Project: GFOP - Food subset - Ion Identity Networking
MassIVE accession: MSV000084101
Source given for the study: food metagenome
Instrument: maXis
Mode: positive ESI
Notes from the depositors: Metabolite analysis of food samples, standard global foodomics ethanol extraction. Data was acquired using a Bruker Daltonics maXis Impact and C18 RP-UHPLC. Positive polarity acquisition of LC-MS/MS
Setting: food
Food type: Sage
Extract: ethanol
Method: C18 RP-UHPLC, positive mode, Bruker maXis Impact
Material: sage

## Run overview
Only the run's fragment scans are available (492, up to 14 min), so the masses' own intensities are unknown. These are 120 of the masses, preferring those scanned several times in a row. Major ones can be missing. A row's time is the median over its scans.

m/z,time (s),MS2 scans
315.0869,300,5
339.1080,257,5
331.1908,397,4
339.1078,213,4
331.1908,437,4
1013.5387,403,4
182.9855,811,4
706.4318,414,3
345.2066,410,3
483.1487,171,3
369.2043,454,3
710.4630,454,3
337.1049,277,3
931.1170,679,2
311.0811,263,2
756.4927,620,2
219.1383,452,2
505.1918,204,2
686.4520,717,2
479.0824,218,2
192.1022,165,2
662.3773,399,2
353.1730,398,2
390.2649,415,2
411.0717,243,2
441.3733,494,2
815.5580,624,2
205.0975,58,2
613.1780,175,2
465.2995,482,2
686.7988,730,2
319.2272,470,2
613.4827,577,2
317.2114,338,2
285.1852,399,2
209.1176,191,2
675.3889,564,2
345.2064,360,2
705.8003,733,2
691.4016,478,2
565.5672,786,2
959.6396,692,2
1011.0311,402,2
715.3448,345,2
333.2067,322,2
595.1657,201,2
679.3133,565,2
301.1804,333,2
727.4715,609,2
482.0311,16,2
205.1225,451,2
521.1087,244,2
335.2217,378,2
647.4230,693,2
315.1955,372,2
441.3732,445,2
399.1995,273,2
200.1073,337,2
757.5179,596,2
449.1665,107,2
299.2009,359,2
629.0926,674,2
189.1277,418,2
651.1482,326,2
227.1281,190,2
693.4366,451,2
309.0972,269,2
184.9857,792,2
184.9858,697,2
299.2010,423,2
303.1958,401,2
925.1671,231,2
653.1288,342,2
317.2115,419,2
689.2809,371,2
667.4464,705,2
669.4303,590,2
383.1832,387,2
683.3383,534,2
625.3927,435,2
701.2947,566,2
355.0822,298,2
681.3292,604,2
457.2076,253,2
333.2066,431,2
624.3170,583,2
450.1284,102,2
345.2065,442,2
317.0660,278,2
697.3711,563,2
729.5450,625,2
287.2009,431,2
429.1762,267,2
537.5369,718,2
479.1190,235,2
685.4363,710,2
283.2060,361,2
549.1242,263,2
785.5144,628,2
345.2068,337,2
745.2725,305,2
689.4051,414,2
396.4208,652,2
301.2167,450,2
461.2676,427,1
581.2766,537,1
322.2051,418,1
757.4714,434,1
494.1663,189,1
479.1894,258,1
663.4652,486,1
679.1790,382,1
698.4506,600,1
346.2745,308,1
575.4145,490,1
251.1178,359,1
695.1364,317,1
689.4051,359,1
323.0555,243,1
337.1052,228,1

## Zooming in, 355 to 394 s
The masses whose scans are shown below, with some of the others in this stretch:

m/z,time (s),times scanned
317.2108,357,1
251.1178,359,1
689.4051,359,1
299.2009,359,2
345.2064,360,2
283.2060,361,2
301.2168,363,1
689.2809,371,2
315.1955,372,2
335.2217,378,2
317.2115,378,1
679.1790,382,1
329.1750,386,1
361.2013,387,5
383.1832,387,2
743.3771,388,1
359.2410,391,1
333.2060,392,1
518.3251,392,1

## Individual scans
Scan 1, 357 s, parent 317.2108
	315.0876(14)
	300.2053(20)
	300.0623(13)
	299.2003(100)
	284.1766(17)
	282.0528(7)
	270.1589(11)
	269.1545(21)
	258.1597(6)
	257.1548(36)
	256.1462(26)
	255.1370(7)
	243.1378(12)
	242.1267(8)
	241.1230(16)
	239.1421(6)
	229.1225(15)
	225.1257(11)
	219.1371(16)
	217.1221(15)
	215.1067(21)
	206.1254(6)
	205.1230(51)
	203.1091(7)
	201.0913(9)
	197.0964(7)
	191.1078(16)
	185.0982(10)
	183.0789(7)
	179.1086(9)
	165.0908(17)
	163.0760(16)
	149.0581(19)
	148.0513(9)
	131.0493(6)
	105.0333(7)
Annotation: Ion C20H29O3+, likely [M+H]+ of C20H28O3; structure open.
Peaks:
- 299.2003 C20H27O2+ loss of H2O
- 284.1766 C19H24O2+•
- 269.1545 C18H21O2+
- 256.1462 C17H20O2+•
- 255.1370 C17H19O2+
- 243.1378 C16H19O2+ loss of C4H10O
- 229.1225 C15H17O2+ loss of C5H12O
- 219.1371 C14H19O2+ loss of C6H10O
- 217.1221 C14H17O2+
- 215.1067 C14H15O2+
- 205.1230 C13H17O2+
- 201.0913 C13H13O2+
- 165.0908 C10H13O2+
- 163.0760 C10H11O2+
- 131.0493 C9H7O+
- 105.0333 C7H5O+

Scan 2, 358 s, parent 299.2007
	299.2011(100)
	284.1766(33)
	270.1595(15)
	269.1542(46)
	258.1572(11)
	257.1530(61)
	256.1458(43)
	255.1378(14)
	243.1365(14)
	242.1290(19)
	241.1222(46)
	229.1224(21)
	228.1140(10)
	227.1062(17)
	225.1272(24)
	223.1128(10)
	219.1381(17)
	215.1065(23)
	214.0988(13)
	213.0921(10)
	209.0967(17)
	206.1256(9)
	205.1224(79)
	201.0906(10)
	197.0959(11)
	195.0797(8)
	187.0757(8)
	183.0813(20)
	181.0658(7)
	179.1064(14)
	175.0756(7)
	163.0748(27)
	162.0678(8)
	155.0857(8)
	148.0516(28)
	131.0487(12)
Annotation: Elutes with scan 1, and together they fit one molecule, C20H28O3, as [M+H]+ there and [M+H-H2O]+ here. So this ion is probably C20H27O2+.
Chance of each structure for C20H26O2 [M+H]+:
- 9% COc1c(C(C)C)cc2c(c1O)C1=C(CC2)C(C)(C)CC=C1 (in silico)
- 3% CC(C)c1c(O)ccc2c1C(=O)C=C1C(C)(C)CCCC12C
- 88% not listed
Peaks:
- 299.2011 C20H27O2+ (precursor)
- 284.1766 C19H24O2+•
- 269.1542 C18H21O2+ loss of C2H6
- 257.1530 C17H21O2+ loss of C3H6
- 256.1458 C17H20O2+•
- 255.1378 C17H19O2+ loss of C3H8
- 241.1222 C16H17O2+ loss of C4H10
- 229.1224 C15H17O2+ loss of C5H10
- 228.1140 C15H16O2+•
- 227.1062 C15H15O2+ loss of C5H12
- 225.1272 C16H17O+ loss of C4H10O
- 219.1381 C14H19O2+ loss of C6H8
- 215.1065 C14H15O2+ loss of C6H12
- 214.0988 C14H14O2+•
- 205.1224 C13H17O2+ loss of C7H10
- 201.0906 C13H13O2+ loss of C7H14
- 197.0959 C14H13O+
- 187.0757 C12H11O2+
- 183.0813 C13H11O+
- 179.1064 C11H15O2+
- 175.0756 C11H11O2+
- 163.0748 C10H11O2+
- 162.0678 C10H10O2+•
- 155.0857 C12H11+
- 148.0516 C9H8O2+•
- 131.0487 C9H7O+

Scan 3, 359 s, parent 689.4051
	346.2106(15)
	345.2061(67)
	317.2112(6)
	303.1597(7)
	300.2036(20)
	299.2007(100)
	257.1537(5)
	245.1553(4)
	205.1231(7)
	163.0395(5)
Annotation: Composition C42H57O8+; not identified further.
Peaks:
- 345.2061 C21H29O4+
- 317.2112 C20H29O3+
- 303.1597 C18H23O4+
- 299.2007 C20H27O2+
- 257.1537 C17H21O2+
- 205.1231 C13H17O2+
- 163.0395 C9H7O3+

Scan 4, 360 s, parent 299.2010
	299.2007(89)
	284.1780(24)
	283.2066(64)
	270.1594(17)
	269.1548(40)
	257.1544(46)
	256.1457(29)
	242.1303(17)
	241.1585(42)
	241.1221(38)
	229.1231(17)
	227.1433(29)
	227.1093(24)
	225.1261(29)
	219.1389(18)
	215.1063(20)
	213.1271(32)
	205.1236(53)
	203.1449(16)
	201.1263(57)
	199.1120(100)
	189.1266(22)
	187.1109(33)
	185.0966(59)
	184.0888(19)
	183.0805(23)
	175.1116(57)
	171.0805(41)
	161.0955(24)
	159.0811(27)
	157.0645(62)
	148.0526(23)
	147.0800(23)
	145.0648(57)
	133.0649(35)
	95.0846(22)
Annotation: Elutes with scan 1, and together they fit one molecule, C20H28O3, as [M+H]+ there and [M+H-H2O]+ here. That would make the ion C20H27O2+.
Peaks:
- 299.2007 C20H27O2+ (precursor)
- 284.1780 C19H24O2+•
- 269.1548 C18H21O2+ loss of C2H6
- 257.1544 C17H21O2+ loss of C3H6
- 256.1457 C17H20O2+•
- 242.1303 C16H18O2+•
- 241.1585 C17H21O+ loss of C3H6O
- 241.1221 C16H17O2+ loss of C4H10
- 229.1231 C15H17O2+ loss of C5H10
- 227.1433 C16H19O+ loss of C4H8O
- 219.1389 C14H19O2+ loss of C6H8
- 215.1063 C14H15O2+ loss of C6H12
- 213.1271 C15H17O+ loss of C5H10O
- 199.1120 C14H15O+
- 189.1266 C13H17O+
- 187.1109 C13H15O+
- 185.0966 C13H13O+
- 184.0888 C13H12O+•
- 183.0805 C13H11O+
- 175.1116 C12H15O+
- 171.0805 C12H11O+
- 161.0955 C11H13O+
- 159.0811 C11H11O+
- 157.0645 C11H9O+
- 148.0526 C9H8O2+•
- 147.0800 C10H11O+
- 145.0648 C10H9O+
- 133.0649 C9H9O+
- 95.0846 C7H11+

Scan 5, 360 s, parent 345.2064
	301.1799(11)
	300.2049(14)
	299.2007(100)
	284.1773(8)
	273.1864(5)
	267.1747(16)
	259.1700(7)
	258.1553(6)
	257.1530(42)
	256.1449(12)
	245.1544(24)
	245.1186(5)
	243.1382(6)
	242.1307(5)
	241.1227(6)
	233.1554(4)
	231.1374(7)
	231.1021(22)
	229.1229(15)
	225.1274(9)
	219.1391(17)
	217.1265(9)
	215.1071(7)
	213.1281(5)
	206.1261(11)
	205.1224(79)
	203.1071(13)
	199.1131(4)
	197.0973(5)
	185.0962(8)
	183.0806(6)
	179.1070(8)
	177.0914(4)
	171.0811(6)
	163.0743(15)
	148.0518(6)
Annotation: Composition C21H29O4+; not identified further. Likely class: Prenol lipids.
Peaks:
- 301.1799 C19H25O3+ loss of C2H4O
- 299.2007 C20H27O2+ loss of CH2O2
- 267.1747 C19H23O+ loss of C2H6O3
- 259.1700 C17H23O2+ loss of C4H6O2
- 257.1530 C17H21O2+ loss of C4H8O2
- 256.1449 C17H20O2+•
- 245.1544 C16H21O2+
- 243.1382 C16H19O2+
- 241.1227 C16H17O2+
- 231.1374 C15H19O2+
- 231.1021 C14H15O3+
- 229.1229 C15H17O2+
- 225.1274 C16H17O+
- 215.1071 C14H15O2+
- 213.1281 C15H17O+
- 205.1224 C13H17O2+
- 203.1071 C13H15O2+
- 185.0962 C13H13O+
- 183.0806 C13H11O+
- 179.1070 C11H15O2+
- 177.0914 C11H13O2+
- 171.0811 C12H11O+

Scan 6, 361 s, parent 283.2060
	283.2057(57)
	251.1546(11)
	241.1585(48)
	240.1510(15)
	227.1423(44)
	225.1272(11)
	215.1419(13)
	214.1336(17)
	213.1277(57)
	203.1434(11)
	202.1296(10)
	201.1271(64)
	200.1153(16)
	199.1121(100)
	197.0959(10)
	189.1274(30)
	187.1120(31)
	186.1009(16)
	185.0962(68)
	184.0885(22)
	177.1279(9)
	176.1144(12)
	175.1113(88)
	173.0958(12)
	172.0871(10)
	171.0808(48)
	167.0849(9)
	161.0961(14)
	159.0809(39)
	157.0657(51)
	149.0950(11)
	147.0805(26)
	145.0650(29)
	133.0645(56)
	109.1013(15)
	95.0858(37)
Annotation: Composition C20H27O+; not identified further. Likely class: Prenol lipids.
Peaks:
- 283.2057 C20H27O+ (precursor)
- 241.1585 C17H21O+ loss of C3H6
- 240.1510 C17H20O+•
- 227.1423 C16H19O+ loss of C4H8
- 225.1272 C16H17O+ loss of C4H10
- 213.1277 C15H17O+ loss of C5H10
- 203.1434 C14H19O+ loss of C6H8
- 201.1271 C14H17O+ loss of C6H10
- 199.1121 C14H15O+ loss of C6H12
- 197.0959 C14H13O+ loss of C6H14
- 189.1274 C13H17O+ loss of C7H10
- 187.1120 C13H15O+ loss of C7H12
- 185.0962 C13H13O+ loss of C7H14
- 184.0885 C13H12O+•
- 177.1279 C12H17O+
- 175.1113 C12H15O+
- 173.0958 C12H13O+
- 171.0808 C12H11O+
- 167.0849 C13H11+
- 161.0961 C11H13O+
- 159.0809 C11H11O+
- 157.0657 C11H9O+
- 147.0805 C10H11O+
- 145.0650 C10H9O+
- 133.0645 C9H9O+
- 109.1013 C8H13+
- 95.0858 C7H11+

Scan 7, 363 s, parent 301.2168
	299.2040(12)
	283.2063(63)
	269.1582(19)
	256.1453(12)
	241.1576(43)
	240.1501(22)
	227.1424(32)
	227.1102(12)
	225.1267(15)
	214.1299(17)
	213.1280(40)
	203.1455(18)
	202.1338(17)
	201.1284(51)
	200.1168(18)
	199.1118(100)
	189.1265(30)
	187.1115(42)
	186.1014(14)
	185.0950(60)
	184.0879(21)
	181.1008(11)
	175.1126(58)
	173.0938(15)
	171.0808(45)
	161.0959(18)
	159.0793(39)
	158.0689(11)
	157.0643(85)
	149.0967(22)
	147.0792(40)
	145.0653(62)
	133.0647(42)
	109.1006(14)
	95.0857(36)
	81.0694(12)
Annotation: Ion C20H29O2+, likely [M+H]+ of C20H28O2; structure open.
Peaks:
- 283.2063 C20H27O+ loss of H2O
- 240.1501 C17H20O+•
- 227.1424 C16H19O+ loss of C4H10O
- 213.1280 C15H17O+ loss of C5H12O
- 201.1284 C14H17O+
- 199.1118 C14H15O+
- 189.1265 C13H17O+
- 187.1115 C13H15O+
- 184.0879 C13H12O+•
- 175.1126 C12H15O+
- 171.0808 C12H11O+
- 161.0959 C11H13O+
- 157.0643 C11H9O+
- 149.0967 C10H13O+
- 145.0653 C10H9O+
- 133.0647 C9H9O+
- 109.1006 C8H13+
- 95.0857 C7H11+
- 81.0694 C6H9+

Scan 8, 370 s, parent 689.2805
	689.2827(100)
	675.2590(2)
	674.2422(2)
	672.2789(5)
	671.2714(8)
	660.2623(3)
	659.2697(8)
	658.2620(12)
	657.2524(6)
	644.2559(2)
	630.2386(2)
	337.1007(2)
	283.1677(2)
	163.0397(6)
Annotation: Mass differences fit CH2O to 659.2697, CH4O to 657.2524. Formula candidates: C34H40F3N4O8+, score 0.50; C36H44ClF2N2O7+, score 0.50. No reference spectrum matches.

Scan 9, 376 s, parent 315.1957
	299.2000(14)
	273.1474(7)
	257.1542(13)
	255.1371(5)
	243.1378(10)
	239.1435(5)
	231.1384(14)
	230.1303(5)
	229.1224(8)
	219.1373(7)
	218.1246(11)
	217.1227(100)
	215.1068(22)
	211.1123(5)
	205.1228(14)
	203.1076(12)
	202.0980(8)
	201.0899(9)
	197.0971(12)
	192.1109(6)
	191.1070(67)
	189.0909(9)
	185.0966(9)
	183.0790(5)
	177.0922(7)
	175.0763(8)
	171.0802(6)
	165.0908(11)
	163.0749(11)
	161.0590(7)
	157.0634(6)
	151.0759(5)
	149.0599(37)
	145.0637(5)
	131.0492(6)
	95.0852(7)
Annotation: Composition C20H27O3+; not identified further.
Peaks:
- 257.1542 C17H21O2+ loss of C3H6O
- 255.1371 C17H19O2+ loss of C3H8O
- 243.1378 C16H19O2+ loss of C4H8O
- 239.1435 C17H19O+ loss of C3H8O2
- 231.1384 C15H19O2+ loss of C5H8O
- 229.1224 C15H17O2+ loss of C5H10O
- 219.1373 C14H19O2+ loss of C6H8O
- 217.1227 C14H17O2+ loss of C6H10O
- 215.1068 C14H15O2+
- 211.1123 C15H15O+
- 205.1228 C13H17O2+
- 203.1076 C13H15O2+
- 197.0971 C14H13O+
- 191.1070 C12H15O2+
- 189.0909 C12H13O2+
- 185.0966 C13H13O+
- 175.0763 C11H11O2+
- 171.0802 C12H11O+
- 165.0908 C10H13O2+
- 163.0749 C10H11O2+
- 161.0590 C10H9O2+
- 151.0759 C9H11O2+
- 149.0599 C9H9O2+
- 131.0492 C9H7O+
- 95.0852 C7H11+

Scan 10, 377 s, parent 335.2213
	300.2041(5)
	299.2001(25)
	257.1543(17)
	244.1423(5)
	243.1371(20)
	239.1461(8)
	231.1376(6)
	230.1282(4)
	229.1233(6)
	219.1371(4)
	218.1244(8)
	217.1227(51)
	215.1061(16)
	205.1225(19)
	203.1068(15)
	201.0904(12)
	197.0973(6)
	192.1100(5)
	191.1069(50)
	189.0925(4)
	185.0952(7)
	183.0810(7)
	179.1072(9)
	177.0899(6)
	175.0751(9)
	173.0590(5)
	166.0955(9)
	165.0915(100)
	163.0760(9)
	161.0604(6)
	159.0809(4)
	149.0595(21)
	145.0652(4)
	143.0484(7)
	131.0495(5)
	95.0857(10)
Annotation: Tentative composition C20H31O4+.
Peaks:
- 299.2001 C20H27O2+ loss of 2 H2O
- 257.1543 C17H21O2+
- 231.1376 C15H19O2+
- 219.1371 C14H19O2+
- 217.1227 C14H17O2+
- 205.1225 C13H17O2+
- 203.1068 C13H15O2+
- 191.1069 C12H15O2+
- 183.0810 C13H11O+
- 179.1072 C11H15O2+
- 175.0751 C11H11O2+
- 173.0590 C11H9O2+
- 165.0915 C10H13O2+
- 163.0760 C10H11O2+
- 161.0604 C10H9O2+
- 159.0809 C11H11O+
- 149.0595 C9H9O2+
- 145.0652 C10H9O+
- 143.0484 C10H7O+
- 131.0495 C9H7O+
- 95.0857 C7H11+

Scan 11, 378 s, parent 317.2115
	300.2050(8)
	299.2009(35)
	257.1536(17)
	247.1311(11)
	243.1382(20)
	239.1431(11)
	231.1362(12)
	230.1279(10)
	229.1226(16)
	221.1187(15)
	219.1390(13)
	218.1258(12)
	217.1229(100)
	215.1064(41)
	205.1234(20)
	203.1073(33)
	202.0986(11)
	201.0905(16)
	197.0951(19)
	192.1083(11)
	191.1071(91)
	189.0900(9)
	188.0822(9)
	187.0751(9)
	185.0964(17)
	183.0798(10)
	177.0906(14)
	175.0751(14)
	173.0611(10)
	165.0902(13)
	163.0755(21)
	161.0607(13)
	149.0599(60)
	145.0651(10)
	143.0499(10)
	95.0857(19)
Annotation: Composition C20H29O3+; not identified further. Likely class: Prenol lipids.
Peaks:
- 299.2009 C20H27O2+ loss of H2O
- 257.1536 C17H21O2+ loss of C3H8O
- 243.1382 C16H19O2+ loss of C4H10O
- 239.1431 C17H19O+
- 229.1226 C15H17O2+ loss of C5H12O
- 217.1229 C14H17O2+
- 215.1064 C14H15O2+
- 203.1073 C13H15O2+
- 202.0986 C13H14O2+•
- 201.0905 C13H13O2+
- 191.1071 C12H15O2+
- 187.0751 C12H11O2+
- 185.0964 C13H13O+
- 177.0906 C11H13O2+
- 175.0751 C11H11O2+
- 165.0902 C10H13O2+
- 163.0755 C10H11O2+
- 161.0607 C10H9O2+
- 149.0599 C9H9O2+
- 145.0651 C10H9O+
- 143.0499 C10H7O+
- 95.0857 C7H11+

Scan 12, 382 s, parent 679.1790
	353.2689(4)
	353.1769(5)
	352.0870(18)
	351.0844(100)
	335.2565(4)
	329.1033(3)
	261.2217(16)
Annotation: Composition C36H32NaO12+; not identified further.
Peaks:
- 351.0844 C18H16NaO6+

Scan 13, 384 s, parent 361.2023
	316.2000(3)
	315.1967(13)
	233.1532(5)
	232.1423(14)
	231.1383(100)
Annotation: Tentative composition C21H29O5+.
Peaks:
- 315.1967 C20H27O3+ loss of CH2O2
- 233.1532 C15H21O2+
- 231.1383 C15H19O2+

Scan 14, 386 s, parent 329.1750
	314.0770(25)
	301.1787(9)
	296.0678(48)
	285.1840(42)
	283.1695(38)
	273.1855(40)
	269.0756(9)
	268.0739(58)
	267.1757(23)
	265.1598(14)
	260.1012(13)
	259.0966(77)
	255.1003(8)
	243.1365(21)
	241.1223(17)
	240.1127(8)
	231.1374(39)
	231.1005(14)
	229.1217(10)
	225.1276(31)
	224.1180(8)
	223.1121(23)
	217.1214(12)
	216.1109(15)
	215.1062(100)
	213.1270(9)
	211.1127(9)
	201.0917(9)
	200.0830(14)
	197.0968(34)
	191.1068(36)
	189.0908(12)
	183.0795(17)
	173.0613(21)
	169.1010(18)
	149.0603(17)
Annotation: Composition C20H25O4+; not identified further.
Peaks:
- 301.1787 C19H25O3+ loss of CO
- 285.1840 C19H25O2+ loss of CO2
- 283.1695 C19H23O2+ loss of CH2O2
- 273.1855 C18H25O2+ loss of C2O2
- 265.1598 C19H21O+ loss of CH2O2 + H2O
- 259.0966 C15H15O4+ loss of C5H10
- 241.1223 C16H17O2+ loss of C4H8O2
- 231.1374 C15H19O2+ loss of C5H6O2
- 229.1217 C15H17O2+
- 225.1276 C16H17O+
- 223.1121 C16H15O+
- 215.1062 C14H15O2+
- 213.1270 C15H17O+
- 211.1127 C15H15O+
- 201.0917 C13H13O2+
- 200.0830 C13H12O2+•
- 197.0968 C14H13O+
- 191.1068 C12H15O2+
- 189.0908 C12H13O2+
- 183.0795 C13H11O+
- 169.1010 C13H13+
- 149.0603 C9H9O2+

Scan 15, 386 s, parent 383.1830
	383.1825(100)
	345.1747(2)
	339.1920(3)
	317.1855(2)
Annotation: Tentative composition C21H28NaO5+. A better scan would help confirm this.
Peaks:
- 383.1825 C21H28NaO5+ (precursor)
- 339.1920 C20H28NaO3+ loss of CO2

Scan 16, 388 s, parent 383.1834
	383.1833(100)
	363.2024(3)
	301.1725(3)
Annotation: Tentative composition C21H28NaO5+. A better scan would help confirm this.

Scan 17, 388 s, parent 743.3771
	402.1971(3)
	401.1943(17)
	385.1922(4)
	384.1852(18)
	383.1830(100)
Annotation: Composition C42H56NaO10+; not identified further.
Peaks:
- 383.1830 C21H28NaO5+

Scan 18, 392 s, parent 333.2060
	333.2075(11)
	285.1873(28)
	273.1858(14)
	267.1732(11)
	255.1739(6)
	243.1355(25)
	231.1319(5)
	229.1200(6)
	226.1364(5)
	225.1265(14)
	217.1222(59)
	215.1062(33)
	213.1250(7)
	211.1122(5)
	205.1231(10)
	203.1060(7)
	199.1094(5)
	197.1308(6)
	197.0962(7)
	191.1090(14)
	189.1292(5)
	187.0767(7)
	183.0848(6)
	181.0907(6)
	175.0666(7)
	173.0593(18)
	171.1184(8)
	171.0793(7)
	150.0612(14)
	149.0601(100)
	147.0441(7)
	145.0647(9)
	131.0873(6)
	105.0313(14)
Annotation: Ion C20H29O4+, likely [M+H]+ of C20H28O4; structure open.
Peaks:
- 333.2075 C20H29O4+ (precursor)
- 273.1858 C18H25O2+ loss of C2H4O2
- 255.1739 C18H23O+ loss of C2H6O3
- 217.1222 C14H17O2+
- 215.1062 C14H15O2+
- 205.1231 C13H17O2+
- 203.1060 C13H15O2+
- 173.0593 C11H9O2+
- 149.0601 C9H9O2+
- 147.0441 C9H7O2+
- 145.0647 C10H9O+

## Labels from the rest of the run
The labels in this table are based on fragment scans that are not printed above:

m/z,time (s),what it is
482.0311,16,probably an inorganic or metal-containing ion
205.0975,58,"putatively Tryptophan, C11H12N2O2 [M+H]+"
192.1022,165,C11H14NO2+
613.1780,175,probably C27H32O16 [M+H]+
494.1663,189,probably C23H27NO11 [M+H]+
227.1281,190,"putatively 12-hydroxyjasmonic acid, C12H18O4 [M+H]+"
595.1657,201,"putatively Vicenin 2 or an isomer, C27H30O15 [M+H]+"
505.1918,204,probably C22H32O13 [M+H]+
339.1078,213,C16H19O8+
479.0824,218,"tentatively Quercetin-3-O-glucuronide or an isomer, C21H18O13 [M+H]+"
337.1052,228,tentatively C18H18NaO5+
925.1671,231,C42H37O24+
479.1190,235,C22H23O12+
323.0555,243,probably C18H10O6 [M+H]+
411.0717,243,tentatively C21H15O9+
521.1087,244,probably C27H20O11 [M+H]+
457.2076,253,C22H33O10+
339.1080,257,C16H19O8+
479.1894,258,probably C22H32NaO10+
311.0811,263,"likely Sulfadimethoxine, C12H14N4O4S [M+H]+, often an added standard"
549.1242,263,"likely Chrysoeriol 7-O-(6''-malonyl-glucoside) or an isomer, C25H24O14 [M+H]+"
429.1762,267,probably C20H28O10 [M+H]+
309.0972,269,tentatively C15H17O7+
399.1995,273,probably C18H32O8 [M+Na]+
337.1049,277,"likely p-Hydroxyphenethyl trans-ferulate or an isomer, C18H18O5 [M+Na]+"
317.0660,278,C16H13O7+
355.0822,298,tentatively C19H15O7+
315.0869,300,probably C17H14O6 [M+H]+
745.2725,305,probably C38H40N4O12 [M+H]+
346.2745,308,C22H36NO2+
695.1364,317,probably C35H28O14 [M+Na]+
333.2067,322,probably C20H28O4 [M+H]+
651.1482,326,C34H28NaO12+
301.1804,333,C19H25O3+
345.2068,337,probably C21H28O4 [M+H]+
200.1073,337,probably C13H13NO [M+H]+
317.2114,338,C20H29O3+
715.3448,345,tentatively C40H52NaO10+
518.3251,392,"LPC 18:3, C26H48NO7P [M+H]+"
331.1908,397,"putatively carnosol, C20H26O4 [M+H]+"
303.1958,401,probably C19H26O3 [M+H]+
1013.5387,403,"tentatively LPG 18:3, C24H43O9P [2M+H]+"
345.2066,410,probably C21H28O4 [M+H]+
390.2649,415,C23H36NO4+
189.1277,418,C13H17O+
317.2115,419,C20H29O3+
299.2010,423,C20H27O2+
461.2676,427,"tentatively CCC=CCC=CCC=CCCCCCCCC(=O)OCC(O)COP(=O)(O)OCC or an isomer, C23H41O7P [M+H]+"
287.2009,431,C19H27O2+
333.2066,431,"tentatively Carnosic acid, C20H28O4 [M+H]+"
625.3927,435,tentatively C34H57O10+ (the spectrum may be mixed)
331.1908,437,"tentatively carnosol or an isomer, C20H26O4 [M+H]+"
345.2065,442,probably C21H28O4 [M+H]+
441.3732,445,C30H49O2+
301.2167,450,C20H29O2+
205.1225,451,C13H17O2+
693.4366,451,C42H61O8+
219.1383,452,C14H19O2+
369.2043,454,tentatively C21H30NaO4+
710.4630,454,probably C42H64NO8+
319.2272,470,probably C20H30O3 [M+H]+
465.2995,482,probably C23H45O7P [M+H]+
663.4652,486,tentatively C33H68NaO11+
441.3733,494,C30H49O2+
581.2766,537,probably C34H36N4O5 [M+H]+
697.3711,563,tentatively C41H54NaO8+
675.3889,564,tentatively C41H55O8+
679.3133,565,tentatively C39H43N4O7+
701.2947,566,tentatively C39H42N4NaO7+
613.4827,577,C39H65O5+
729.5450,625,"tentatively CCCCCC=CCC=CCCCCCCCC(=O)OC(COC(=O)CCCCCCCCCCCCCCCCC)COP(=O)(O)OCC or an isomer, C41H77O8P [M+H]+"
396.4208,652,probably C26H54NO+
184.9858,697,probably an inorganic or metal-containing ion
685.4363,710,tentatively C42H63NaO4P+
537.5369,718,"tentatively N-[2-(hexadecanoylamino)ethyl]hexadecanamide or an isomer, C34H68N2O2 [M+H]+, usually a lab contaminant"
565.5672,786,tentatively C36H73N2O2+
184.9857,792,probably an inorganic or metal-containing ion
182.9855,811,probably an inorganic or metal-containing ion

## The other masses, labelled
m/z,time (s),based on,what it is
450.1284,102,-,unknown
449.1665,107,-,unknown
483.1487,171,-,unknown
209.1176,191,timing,probably [M+H-H2O]+ of the molecule that gives 227.1281 (putatively 12-hydroxyjasmonic acid)
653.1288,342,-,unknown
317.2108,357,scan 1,probably C20H28O3 [M+H]+
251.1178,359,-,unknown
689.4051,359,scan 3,C42H57O8+
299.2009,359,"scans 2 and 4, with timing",probably [M+H-H2O]+ of the molecule that gives 317.2108 (C20H28O3)
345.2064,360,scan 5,C21H29O4+
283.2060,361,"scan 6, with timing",probably [M+H-H2O]+ of the molecule that gives 301.2168 (C20H28O2)
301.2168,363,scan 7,probably C20H28O2 [M+H]+
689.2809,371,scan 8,unknown
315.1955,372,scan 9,C20H27O3+
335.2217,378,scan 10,tentatively C20H31O4+
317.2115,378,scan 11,C20H29O3+
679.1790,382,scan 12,C36H32NaO12+
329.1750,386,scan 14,C20H25O4+
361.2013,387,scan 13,tentatively C21H29O5+
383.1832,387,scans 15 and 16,tentatively C21H28NaO5+
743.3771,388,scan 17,C42H56NaO10+
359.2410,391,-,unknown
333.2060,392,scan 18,probably C20H28O4 [M+H]+
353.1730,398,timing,probably [M+Na]+ of the molecule that gives 331.1908 (putatively carnosol)
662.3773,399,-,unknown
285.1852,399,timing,probably [M+H-H2O]+ of the molecule that gives 303.1958 (C19H26O3)
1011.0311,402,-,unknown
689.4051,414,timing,probably [2M+H]+ of the molecule that gives 345.2066 (C21H28O4)
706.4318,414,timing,probably [2M+NH4]+ of the molecule that gives 345.2066 (C21H28O4)
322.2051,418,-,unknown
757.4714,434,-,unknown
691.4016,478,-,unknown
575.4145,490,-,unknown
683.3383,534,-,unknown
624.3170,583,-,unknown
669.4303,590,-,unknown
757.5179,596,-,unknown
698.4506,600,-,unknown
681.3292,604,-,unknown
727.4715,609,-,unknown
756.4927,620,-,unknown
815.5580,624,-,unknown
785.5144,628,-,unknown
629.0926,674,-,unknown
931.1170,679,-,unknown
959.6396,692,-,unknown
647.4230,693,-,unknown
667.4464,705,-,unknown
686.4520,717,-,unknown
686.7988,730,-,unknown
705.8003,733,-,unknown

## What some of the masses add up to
- At 190 s, 2 masses probably come from one molecule, putatively 12-hydroxyjasmonic acid (C12H18O4): 227.1281 [M+H]+ and 209.1176 [M+H-H2O]+.
- At 357 s, 2 masses probably come from one molecule, C20H28O3: 317.2108 [M+H]+ and 299.2009 [M+H-H2O]+.
- At 363 s, 2 masses probably come from one molecule, C20H28O2: 301.2168 [M+H]+ and 283.2060 [M+H-H2O]+.
- At 397 s, 2 masses probably come from one molecule, putatively carnosol (C20H26O4): 331.1908 [M+H]+ and 353.1730 [M+Na]+.
- At 401 s, 2 masses probably come from one molecule, C19H26O3: 303.1958 [M+H]+ and 285.1852 [M+H-H2O]+.
- At 410 s, 3 masses probably come from one molecule, C21H28O4: 345.2066 [M+H]+, 689.4051 [2M+H]+ and 706.4318 [2M+NH4]+.